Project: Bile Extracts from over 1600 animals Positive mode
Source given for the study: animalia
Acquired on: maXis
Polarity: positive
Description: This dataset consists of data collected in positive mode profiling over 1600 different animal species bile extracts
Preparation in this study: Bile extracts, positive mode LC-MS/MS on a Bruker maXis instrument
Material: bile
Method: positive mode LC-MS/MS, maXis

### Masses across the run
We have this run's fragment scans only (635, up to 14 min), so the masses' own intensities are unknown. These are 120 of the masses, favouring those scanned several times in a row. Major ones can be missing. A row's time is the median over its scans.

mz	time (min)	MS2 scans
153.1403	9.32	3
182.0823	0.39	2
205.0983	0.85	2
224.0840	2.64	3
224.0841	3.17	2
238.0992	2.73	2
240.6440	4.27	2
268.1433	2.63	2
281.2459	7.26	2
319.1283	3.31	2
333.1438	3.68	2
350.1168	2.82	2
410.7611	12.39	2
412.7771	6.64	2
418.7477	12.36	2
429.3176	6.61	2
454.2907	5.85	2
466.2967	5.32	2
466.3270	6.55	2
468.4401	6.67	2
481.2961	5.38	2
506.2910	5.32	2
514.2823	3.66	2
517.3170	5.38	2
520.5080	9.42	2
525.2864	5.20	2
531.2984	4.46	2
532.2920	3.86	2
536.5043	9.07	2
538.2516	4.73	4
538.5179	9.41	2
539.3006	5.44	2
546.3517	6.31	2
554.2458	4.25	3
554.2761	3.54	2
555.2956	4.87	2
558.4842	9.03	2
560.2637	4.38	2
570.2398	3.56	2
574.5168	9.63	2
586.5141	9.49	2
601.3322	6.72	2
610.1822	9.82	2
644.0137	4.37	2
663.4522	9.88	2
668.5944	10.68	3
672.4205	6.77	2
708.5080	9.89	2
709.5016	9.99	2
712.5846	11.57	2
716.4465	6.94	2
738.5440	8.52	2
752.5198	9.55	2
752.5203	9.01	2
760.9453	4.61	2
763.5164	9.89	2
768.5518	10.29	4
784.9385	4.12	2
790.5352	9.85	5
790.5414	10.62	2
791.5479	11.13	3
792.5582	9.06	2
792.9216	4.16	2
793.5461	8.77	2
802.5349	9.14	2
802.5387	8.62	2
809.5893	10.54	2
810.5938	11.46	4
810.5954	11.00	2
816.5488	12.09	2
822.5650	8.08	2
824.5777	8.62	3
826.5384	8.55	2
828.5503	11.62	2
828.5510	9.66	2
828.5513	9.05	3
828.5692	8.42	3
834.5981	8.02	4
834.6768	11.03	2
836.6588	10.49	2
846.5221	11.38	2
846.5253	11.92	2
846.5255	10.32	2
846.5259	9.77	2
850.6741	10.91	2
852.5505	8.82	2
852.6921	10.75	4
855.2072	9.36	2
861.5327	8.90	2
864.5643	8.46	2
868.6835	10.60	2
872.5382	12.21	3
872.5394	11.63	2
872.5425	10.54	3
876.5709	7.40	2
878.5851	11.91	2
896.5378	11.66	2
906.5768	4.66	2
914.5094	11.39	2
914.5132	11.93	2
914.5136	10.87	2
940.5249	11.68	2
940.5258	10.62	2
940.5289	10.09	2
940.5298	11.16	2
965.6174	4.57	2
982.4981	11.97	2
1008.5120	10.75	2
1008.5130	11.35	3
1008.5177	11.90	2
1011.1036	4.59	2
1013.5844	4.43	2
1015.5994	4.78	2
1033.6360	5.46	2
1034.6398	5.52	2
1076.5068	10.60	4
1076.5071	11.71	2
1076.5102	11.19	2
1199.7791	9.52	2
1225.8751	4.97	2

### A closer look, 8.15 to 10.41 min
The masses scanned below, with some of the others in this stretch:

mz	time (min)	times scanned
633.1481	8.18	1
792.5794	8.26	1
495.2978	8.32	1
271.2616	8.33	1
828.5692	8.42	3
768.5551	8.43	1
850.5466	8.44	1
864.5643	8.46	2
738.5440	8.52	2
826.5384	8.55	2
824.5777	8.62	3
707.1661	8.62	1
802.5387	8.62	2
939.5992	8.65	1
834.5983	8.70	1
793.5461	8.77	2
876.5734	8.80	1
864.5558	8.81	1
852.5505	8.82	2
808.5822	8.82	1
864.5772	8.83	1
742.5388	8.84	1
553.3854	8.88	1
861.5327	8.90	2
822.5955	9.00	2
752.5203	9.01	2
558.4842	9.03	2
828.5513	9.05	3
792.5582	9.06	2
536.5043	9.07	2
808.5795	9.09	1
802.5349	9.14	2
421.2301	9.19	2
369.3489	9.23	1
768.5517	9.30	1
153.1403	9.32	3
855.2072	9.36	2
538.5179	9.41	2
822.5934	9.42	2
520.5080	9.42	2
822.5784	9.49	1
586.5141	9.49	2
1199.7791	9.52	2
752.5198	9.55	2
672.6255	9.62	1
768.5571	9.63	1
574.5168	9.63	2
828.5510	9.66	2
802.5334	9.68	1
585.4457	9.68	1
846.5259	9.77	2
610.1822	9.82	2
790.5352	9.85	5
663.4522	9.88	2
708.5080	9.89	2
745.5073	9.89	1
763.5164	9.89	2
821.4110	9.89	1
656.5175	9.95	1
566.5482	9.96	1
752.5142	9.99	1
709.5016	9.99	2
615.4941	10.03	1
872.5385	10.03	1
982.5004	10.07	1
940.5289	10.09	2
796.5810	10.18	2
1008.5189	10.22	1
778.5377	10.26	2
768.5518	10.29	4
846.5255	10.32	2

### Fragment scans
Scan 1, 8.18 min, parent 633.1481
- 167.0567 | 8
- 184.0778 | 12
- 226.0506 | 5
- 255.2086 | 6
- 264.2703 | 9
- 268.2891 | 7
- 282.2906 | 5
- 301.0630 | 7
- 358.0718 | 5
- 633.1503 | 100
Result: Reads as siloxane background ion. This scan alone may not settle the call.

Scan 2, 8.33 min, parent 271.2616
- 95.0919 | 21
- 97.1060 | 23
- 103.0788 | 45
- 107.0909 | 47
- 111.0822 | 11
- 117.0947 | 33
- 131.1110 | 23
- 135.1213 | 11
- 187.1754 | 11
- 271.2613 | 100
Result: Best ion formula, uncertain: C17H35O2+. Some main peaks are unassigned, so the spectrum may be mixed.

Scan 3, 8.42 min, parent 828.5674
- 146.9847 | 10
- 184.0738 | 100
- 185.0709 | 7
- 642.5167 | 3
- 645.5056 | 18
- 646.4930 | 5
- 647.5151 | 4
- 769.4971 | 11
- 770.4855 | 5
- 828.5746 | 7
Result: Best ion formula, uncertain: C43H84NNaO10P+. This ion alone may not settle the call.
Peak formulas, by exact mass:
- 828.5746 C43H84NNaO10P+ (precursor)
- 769.4971 C40H75NaO10P+
- 146.9847 C4H4O4P+

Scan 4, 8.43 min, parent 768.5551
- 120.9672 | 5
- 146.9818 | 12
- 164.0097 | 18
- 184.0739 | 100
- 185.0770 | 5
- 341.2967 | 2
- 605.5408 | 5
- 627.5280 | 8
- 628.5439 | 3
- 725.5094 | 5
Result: Best ion formula, uncertain: C43H79NO8P+. This scan alone may not settle the call.
Peak formulas, by exact mass:
- 725.5094 C41H74O8P+
- 164.0097 C4H7NO4P+
- 120.9672 C2H2O4P+

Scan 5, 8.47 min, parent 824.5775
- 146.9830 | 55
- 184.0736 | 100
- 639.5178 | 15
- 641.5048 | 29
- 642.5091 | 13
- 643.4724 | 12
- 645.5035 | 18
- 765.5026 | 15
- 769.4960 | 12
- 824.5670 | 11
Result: C46H83NO9P+; most likely C46H82NO9P as [M+H]+. No structure assigned. Class: Glycerophospholipids.
Peak formulas, by exact mass:
- 765.5026 C43H74O9P+
- 146.9830 C4H4O4P+

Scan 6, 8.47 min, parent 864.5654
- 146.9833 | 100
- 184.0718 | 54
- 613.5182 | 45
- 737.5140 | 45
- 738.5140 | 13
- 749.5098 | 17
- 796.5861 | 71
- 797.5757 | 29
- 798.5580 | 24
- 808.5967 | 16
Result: Best ion formula, uncertain: C48H83NO10P+. This scan alone may not settle the call.
Peak formulas, by exact mass:
- 797.5757 C45H82O9P+
- 737.5140 C42H74O8P+
- 146.9833 C4H4O4P+

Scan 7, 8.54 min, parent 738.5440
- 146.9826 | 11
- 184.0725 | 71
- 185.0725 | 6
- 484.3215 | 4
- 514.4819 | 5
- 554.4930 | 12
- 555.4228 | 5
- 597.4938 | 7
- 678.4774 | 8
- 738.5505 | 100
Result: Tentatively the lipid PC O-34:5 (C42H76NO7P, [M+H]+).
Peak formulas, by exact mass:
- 738.5505 C42H77NO7P+ (precursor)
- 484.3215 C26H47NO5P+

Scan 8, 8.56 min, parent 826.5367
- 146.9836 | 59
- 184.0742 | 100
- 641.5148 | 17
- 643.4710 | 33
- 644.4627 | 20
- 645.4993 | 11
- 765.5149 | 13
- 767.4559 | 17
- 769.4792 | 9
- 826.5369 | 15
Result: Probably PC 40:9;O, C48H78NO9P, as [M+H-H2O]+.
Peak formulas, by exact mass:
- 826.5369 C48H77NO8P+ (precursor)
- 769.4792 C45H70O8P+
- 146.9836 C4H4O4P+

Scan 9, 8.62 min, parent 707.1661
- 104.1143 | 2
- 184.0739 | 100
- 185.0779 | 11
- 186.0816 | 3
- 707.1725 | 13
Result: Reads as siloxane background ion. This scan alone may not settle the call.

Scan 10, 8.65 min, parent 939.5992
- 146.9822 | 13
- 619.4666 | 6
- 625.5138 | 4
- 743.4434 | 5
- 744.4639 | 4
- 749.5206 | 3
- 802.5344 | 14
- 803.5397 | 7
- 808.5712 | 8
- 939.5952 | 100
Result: Tentatively the lipid PI 42:6 (C51H87O13P, [M+H]+). This scan alone may not settle the call.

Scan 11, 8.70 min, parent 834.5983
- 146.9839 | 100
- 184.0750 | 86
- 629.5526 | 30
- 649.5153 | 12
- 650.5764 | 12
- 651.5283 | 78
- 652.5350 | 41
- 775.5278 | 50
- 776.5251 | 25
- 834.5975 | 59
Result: Probably PC 40:6, C48H84NO8P, as [M+H]+. This scan alone may not settle the call.
Peak formulas, by exact mass:
- 834.5975 C48H85NO8P+ (precursor)
- 776.5251 C44H75NO8P+
- 775.5278 C45H76O8P+
- 146.9839 C4H4O4P+

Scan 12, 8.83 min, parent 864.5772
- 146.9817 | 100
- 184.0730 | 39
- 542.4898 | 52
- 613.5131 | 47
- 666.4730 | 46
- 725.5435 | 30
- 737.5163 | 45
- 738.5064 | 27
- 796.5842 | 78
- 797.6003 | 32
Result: Best ion formula, uncertain: C46H84NNaO10P+. This ion alone may not settle the call.
Peak formulas, by exact mass:
- 146.9817 C2H5NaO4P+

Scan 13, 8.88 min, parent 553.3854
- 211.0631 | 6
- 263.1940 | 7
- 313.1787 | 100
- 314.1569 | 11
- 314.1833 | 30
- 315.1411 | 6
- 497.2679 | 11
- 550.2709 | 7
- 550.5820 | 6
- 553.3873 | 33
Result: Best ion formula, uncertain: C30H58NaO5S+.
Peak formulas, by exact mass:
- 553.3873 C30H58NaO5S+ (precursor)
- 313.1787 C15H30NaO3S+
Candidates for C30H58O5S [M+Na]+, with the chance of each:
- 37% Didodecyl 3,3'-sulphinylbispropionate, CCCCCCCCCCCCOC(=O)CC[S+]([O-])CCC(=O)OCCCCCCCCCCCC
- 63% something else

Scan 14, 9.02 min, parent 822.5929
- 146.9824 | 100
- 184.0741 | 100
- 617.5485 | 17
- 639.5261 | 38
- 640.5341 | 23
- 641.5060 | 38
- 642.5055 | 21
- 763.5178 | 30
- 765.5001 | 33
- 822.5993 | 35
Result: Best ion formula, uncertain: C47H85NO8P+.

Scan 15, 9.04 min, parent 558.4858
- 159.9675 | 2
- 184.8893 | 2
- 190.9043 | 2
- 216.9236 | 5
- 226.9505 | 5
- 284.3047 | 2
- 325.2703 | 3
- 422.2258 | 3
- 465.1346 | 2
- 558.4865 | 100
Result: Best ion formula, uncertain: C36H64NO3+. This scan alone may not settle the call.

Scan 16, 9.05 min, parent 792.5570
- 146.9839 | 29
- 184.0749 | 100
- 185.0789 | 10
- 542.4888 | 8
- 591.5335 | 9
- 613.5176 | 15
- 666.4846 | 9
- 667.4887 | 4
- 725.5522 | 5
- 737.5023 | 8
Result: Best ion formula, uncertain: C45H79NO8P+. This scan alone may not settle the call.
Peak formulas, by exact mass:
- 725.5522 C42H78O7P+
- 666.4846 C38H69NO6P+
- 146.9839 C4H4O4P+

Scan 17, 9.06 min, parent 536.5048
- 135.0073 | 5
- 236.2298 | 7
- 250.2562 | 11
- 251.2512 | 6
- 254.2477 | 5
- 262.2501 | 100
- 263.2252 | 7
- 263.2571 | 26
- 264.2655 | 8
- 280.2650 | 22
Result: Ion formula C34H66NO3+; adduct and structure open. Some main peaks are unassigned, so the spectrum may be mixed.

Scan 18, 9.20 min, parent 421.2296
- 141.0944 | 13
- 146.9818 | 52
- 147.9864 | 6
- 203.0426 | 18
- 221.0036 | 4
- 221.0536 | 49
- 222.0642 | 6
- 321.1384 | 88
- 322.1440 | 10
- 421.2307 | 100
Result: Ion formula C18H39NaO7P+; adduct and structure open. This scan alone may not settle the call.

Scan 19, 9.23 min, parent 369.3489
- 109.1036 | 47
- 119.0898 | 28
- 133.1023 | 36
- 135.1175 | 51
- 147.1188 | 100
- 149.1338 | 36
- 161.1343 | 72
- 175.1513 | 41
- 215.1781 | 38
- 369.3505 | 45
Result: C27H45+; most likely C27H48O2 as [M+H-2H2O]+. No structure assigned. Class: Steroids and steroid derivatives.
Peak formulas, by exact mass:
- 369.3505 C27H45+ (precursor)
- 215.1781 C16H23+
- 161.1343 C12H17+
- 149.1338 C11H17+
- 147.1188 C11H15+
- 135.1175 C10H15+
- 133.1023 C10H13+
- 109.1036 C8H13+
Candidates for C27H48O2 [M+H-2H2O]+, with the chance of each:
- 13% 5-beta-cholestan-3-beta,6-beta-diol, CC(C)CCCC(C)C1CCC2C3CC(O)C4CC(O)CCC4(C)C3CCC12C
- 6% CC(C)CCCC(C)C1CCC2C3CCC4CC(O)CC(O)C4(C)C3CCC12C
- 5% 5beta-cholestane-3alpha,7alpha-diol, CC(C)CCCC(C)C1CCC2C3C(O)CC4CC(O)CCC4(C)C3CCC12C
- 5% 5alpha-Hydroxycholesterol, CC(C)CCCC(C)C1CCC2C3CCC4(O)CC(O)CCC4(C)C3CCC12C
- 71% something else

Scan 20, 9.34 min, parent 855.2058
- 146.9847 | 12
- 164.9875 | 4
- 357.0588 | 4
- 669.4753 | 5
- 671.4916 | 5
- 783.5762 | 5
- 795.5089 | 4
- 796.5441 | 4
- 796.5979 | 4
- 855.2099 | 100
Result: Best ion formula, uncertain: C42H40NaO18+. This scan alone may not settle the call.

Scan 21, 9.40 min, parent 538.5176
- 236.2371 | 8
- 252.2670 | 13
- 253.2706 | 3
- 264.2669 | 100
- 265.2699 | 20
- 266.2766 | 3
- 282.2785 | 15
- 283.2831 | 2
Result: Tentatively the lipid Cer 34:1;O2 (C34H67NO3, [M+H]+). This scan alone may not settle the call.
Peak formulas, by exact mass:
- 282.2785 C18H36NO+
- 264.2669 C18H34N+
- 252.2670 C17H34N+
- 236.2371 C16H30N+

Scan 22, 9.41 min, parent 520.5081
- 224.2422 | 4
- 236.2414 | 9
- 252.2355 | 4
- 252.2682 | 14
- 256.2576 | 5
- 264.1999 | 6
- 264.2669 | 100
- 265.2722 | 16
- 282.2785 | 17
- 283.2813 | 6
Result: Elutes with scan 21, and the two masses fit one molecule, C34H67NO3, as [M+H]+ there and [M+H-H2O]+ here. Probably Cer 34:1;O2, C34H67NO3, as [M+H-H2O]+.
Peak formulas, by exact mass:
- 282.2785 C18H36NO+
- 264.2669 C18H34N+
- 252.2682 C17H34N+
- 252.2355 C16H30NO+

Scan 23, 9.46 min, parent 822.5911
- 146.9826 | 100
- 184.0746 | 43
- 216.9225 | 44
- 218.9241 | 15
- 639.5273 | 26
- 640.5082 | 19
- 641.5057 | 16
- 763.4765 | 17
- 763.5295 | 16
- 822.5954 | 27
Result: Best ion formula, uncertain: C47H85NO8P+. This scan alone may not settle the call. Some main peaks are unassigned, so the spectrum may be mixed.

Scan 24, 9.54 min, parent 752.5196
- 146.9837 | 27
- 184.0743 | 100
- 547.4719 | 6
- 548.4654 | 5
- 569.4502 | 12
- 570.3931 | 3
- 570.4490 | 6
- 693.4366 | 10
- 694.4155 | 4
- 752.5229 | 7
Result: Best ion formula, uncertain: C42H75NO8P+.
Peak formulas, by exact mass:
- 752.5229 C42H75NO8P+ (precursor)
- 146.9837 C4H4O4P+

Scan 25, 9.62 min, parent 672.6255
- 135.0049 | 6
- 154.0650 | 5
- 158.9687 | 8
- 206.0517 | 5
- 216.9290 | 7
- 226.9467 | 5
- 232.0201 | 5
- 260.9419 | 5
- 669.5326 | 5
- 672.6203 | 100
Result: Reads as inorganic or metal-containing ion. This scan alone may not settle the call.

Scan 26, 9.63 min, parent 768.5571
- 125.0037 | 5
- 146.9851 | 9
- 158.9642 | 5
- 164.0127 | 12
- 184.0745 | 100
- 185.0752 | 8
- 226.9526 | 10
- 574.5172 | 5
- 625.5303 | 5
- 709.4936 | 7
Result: Best ion formula, uncertain: C43H79NO8P+.
Peak formulas, by exact mass:
- 146.9851 C4H4O4P+

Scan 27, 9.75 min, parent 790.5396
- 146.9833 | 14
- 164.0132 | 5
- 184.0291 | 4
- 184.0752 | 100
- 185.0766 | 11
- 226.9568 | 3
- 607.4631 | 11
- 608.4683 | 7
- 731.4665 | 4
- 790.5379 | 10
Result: Best ion formula, uncertain: C45H77NO8P+.
Peak formulas, by exact mass:
- 790.5379 C45H77NO8P+ (precursor)
- 731.4665 C42H68O8P+
- 146.9833 C4H4O4P+

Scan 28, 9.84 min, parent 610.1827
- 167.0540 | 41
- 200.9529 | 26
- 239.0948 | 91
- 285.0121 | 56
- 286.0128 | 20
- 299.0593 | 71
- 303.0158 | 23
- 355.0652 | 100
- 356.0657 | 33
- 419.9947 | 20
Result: Reads as siloxane background ion. This scan alone may not settle the call.

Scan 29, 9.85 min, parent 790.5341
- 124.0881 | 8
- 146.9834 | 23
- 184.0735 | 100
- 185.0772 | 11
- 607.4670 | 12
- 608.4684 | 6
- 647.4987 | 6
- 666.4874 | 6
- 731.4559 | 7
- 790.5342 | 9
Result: Best ion formula, uncertain: C45H77NO8P+.
Peak formulas, by exact mass:
- 790.5342 C45H77NO8P+ (precursor)
- 666.4874 C38H69NO6P+
- 146.9834 C4H4O4P+

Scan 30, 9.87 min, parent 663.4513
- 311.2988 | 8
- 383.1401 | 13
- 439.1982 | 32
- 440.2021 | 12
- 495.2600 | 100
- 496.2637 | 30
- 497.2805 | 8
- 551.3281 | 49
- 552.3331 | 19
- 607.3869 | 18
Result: Likely Tris(2,4-di-tert-butylphenyl)phosphate, CC(C)(C)c1ccc(OP(=O)(Oc2ccc(C(C)(C)C)cc2C(C)(C)C)Oc2ccc(C(C)(C)C)cc2C(C)(C)C)c(C(C)(C)C)c1 (C42H63O4P, [M+H]+). Some main peaks are unassigned, so the spectrum may be mixed.

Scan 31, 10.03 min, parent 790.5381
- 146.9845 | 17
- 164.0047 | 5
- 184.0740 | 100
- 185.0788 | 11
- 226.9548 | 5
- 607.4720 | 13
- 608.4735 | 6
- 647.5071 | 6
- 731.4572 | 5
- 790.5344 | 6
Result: C45H77NO8P+; most likely C45H76NO8P as [M+H]+. No structure assigned. Class: Glycerophospholipids.
Peak formulas, by exact mass:
- 790.5344 C45H77NO8P+ (precursor)
- 146.9845 C4H4O4P+

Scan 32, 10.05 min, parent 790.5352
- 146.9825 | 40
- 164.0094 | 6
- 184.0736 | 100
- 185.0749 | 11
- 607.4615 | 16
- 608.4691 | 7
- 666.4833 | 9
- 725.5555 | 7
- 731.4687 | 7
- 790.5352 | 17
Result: Best ion formula, uncertain: C43H78NNaO8P+. Class: Glycerophospholipids. This ion alone may not settle the call.
Peak formulas, by exact mass:
- 790.5352 C43H78NNaO8P+ (precursor)
- 731.4687 C40H69NaO8P+
- 725.5555 C42H78O7P+
- 164.0094 C2H8NNaO4P+
- 146.9825 C2H5NaO4P+

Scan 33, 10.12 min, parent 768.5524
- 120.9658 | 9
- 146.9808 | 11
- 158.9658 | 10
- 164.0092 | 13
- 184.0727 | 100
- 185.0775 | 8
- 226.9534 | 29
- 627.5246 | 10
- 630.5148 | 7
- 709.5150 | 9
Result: C43H79NO8P+; most likely C43H78NO8P as [M+H]+. No structure assigned.
Peak formulas, by exact mass:
- 709.5150 C41H74O7P+
- 630.5148 C39H68NO5+

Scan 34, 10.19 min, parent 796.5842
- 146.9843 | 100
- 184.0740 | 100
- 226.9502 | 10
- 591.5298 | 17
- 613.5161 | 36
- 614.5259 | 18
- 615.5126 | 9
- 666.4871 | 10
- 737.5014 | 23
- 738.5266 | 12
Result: Best ion formula, uncertain: C45H83NO8P+.
Peak formulas, by exact mass:
- 666.4871 C38H69NO6P+
- 146.9843 C4H4O4P+

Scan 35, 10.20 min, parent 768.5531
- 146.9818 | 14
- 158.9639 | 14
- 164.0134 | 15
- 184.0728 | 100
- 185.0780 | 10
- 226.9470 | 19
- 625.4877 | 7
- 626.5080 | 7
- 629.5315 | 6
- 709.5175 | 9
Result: Best ion formula, uncertain: C43H79NO8P+.
Peak formulas, by exact mass:
- 709.5175 C41H74O7P+

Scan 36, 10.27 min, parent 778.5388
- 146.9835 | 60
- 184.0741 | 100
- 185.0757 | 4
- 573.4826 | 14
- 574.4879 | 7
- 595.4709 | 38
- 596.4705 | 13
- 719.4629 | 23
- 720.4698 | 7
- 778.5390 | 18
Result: Best ion formula, uncertain: C42H78NNaO8P+. Class: Glycerophospholipids.
Peak formulas, by exact mass:
- 778.5390 C42H78NNaO8P+ (precursor)
- 719.4629 C39H69NaO8P+

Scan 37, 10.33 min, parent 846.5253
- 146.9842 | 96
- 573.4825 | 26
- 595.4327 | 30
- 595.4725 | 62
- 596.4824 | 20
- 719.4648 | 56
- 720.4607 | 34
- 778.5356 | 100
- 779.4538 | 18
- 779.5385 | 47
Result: Best ion formula, uncertain: C45H78NNaO10P+. This ion alone may not settle the call.

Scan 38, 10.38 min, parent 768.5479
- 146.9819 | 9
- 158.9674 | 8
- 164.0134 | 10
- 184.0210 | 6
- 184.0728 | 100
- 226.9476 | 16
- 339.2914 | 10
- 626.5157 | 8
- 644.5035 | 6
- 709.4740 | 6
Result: Best ion formula, uncertain: C43H79NO8P+.
Peak formulas, by exact mass:
- 644.5035 C36H71NO6P+
- 339.2914 C21H39O3+

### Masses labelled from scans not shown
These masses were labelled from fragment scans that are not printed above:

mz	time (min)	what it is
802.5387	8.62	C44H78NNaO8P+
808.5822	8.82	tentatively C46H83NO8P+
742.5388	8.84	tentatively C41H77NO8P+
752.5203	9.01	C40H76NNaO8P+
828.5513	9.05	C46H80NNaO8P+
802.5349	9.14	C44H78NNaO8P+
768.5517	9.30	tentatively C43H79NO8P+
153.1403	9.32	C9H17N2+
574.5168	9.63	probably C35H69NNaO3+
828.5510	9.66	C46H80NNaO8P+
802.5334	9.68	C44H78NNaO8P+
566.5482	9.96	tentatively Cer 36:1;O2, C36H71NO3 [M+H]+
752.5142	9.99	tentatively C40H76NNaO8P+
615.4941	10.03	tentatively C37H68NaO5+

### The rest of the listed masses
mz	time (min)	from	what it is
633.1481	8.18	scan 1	probably a siloxane background ion
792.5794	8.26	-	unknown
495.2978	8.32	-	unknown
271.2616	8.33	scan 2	tentatively C17H35O2+ (the spectrum may be mixed)
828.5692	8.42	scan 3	tentatively C43H84NNaO10P+
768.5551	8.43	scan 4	tentatively C43H79NO8P+
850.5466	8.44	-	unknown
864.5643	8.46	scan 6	tentatively C48H83NO10P+
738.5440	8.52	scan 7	tentatively PC O-34:5, C42H76NO7P [M+H]+
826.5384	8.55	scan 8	likely PC 40:9;O, C48H78NO9P [M+H-H2O]+
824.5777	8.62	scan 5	probably C46H82NO9P [M+H]+
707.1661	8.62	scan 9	probably a siloxane background ion
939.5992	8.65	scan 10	tentatively PI 42:6, C51H87O13P [M+H]+
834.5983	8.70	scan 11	likely PC 40:6, C48H84NO8P [M+H]+
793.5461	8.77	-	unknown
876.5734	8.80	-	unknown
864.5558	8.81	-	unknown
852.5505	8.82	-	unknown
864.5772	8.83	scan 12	tentatively C46H84NNaO10P+
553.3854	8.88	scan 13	tentatively C30H58NaO5S+
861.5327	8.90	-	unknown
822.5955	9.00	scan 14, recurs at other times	tentatively C47H85NO8P+ (perhaps background, or a peak's tail)
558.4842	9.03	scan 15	tentatively C36H64NO3+
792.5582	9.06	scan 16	tentatively C45H79NO8P+
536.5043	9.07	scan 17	probably C34H66NO3+ (the spectrum may be mixed)
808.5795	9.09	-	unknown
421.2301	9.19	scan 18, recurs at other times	probably C18H39NaO7P+ (perhaps background, or a peak's tail)
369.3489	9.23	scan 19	probably C27H48O2 [M+H-2H2O]+
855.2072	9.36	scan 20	tentatively C42H40NaO18+
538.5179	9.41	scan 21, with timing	probably [M+H]+ of the molecule that gives 520.5080 (likely Cer 34:1;O2)
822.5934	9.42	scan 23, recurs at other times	tentatively C47H85NO8P+ (the spectrum may be mixed) (perhaps background, or a peak's tail)
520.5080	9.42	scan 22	likely Cer 34:1;O2, C34H67NO3 [M+H-H2O]+
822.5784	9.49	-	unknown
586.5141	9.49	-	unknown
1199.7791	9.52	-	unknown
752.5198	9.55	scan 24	tentatively C42H75NO8P+
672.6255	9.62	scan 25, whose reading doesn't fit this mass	unknown
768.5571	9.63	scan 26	tentatively C43H79NO8P+
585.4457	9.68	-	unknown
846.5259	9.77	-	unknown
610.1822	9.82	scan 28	probably a siloxane background ion
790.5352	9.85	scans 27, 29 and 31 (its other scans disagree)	probably C45H76NO8P [M+H]+
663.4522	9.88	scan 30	likely Tris(2,4-di-tert-butylphenyl)phosphate, C42H63O4P [M+H]+ (the spectrum may be mixed), usually a lab contaminant
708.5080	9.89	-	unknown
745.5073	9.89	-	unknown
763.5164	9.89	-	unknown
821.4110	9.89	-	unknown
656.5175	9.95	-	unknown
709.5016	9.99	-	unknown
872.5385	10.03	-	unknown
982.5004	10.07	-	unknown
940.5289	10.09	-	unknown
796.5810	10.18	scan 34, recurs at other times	tentatively C45H83NO8P+ (perhaps background, or a peak's tail)
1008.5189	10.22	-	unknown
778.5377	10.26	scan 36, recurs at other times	tentatively C42H78NNaO8P+ (perhaps background, or a peak's tail)
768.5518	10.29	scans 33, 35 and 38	probably C43H78NO8P [M+H]+
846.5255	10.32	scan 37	tentatively C45H78NNaO10P+

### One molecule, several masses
- At 9.42 min, 2 masses probably come from one molecule, likely Cer 34:1;O2 (C34H67NO3): 520.5080 [M+H-H2O]+ and 538.5179 [M+H]+.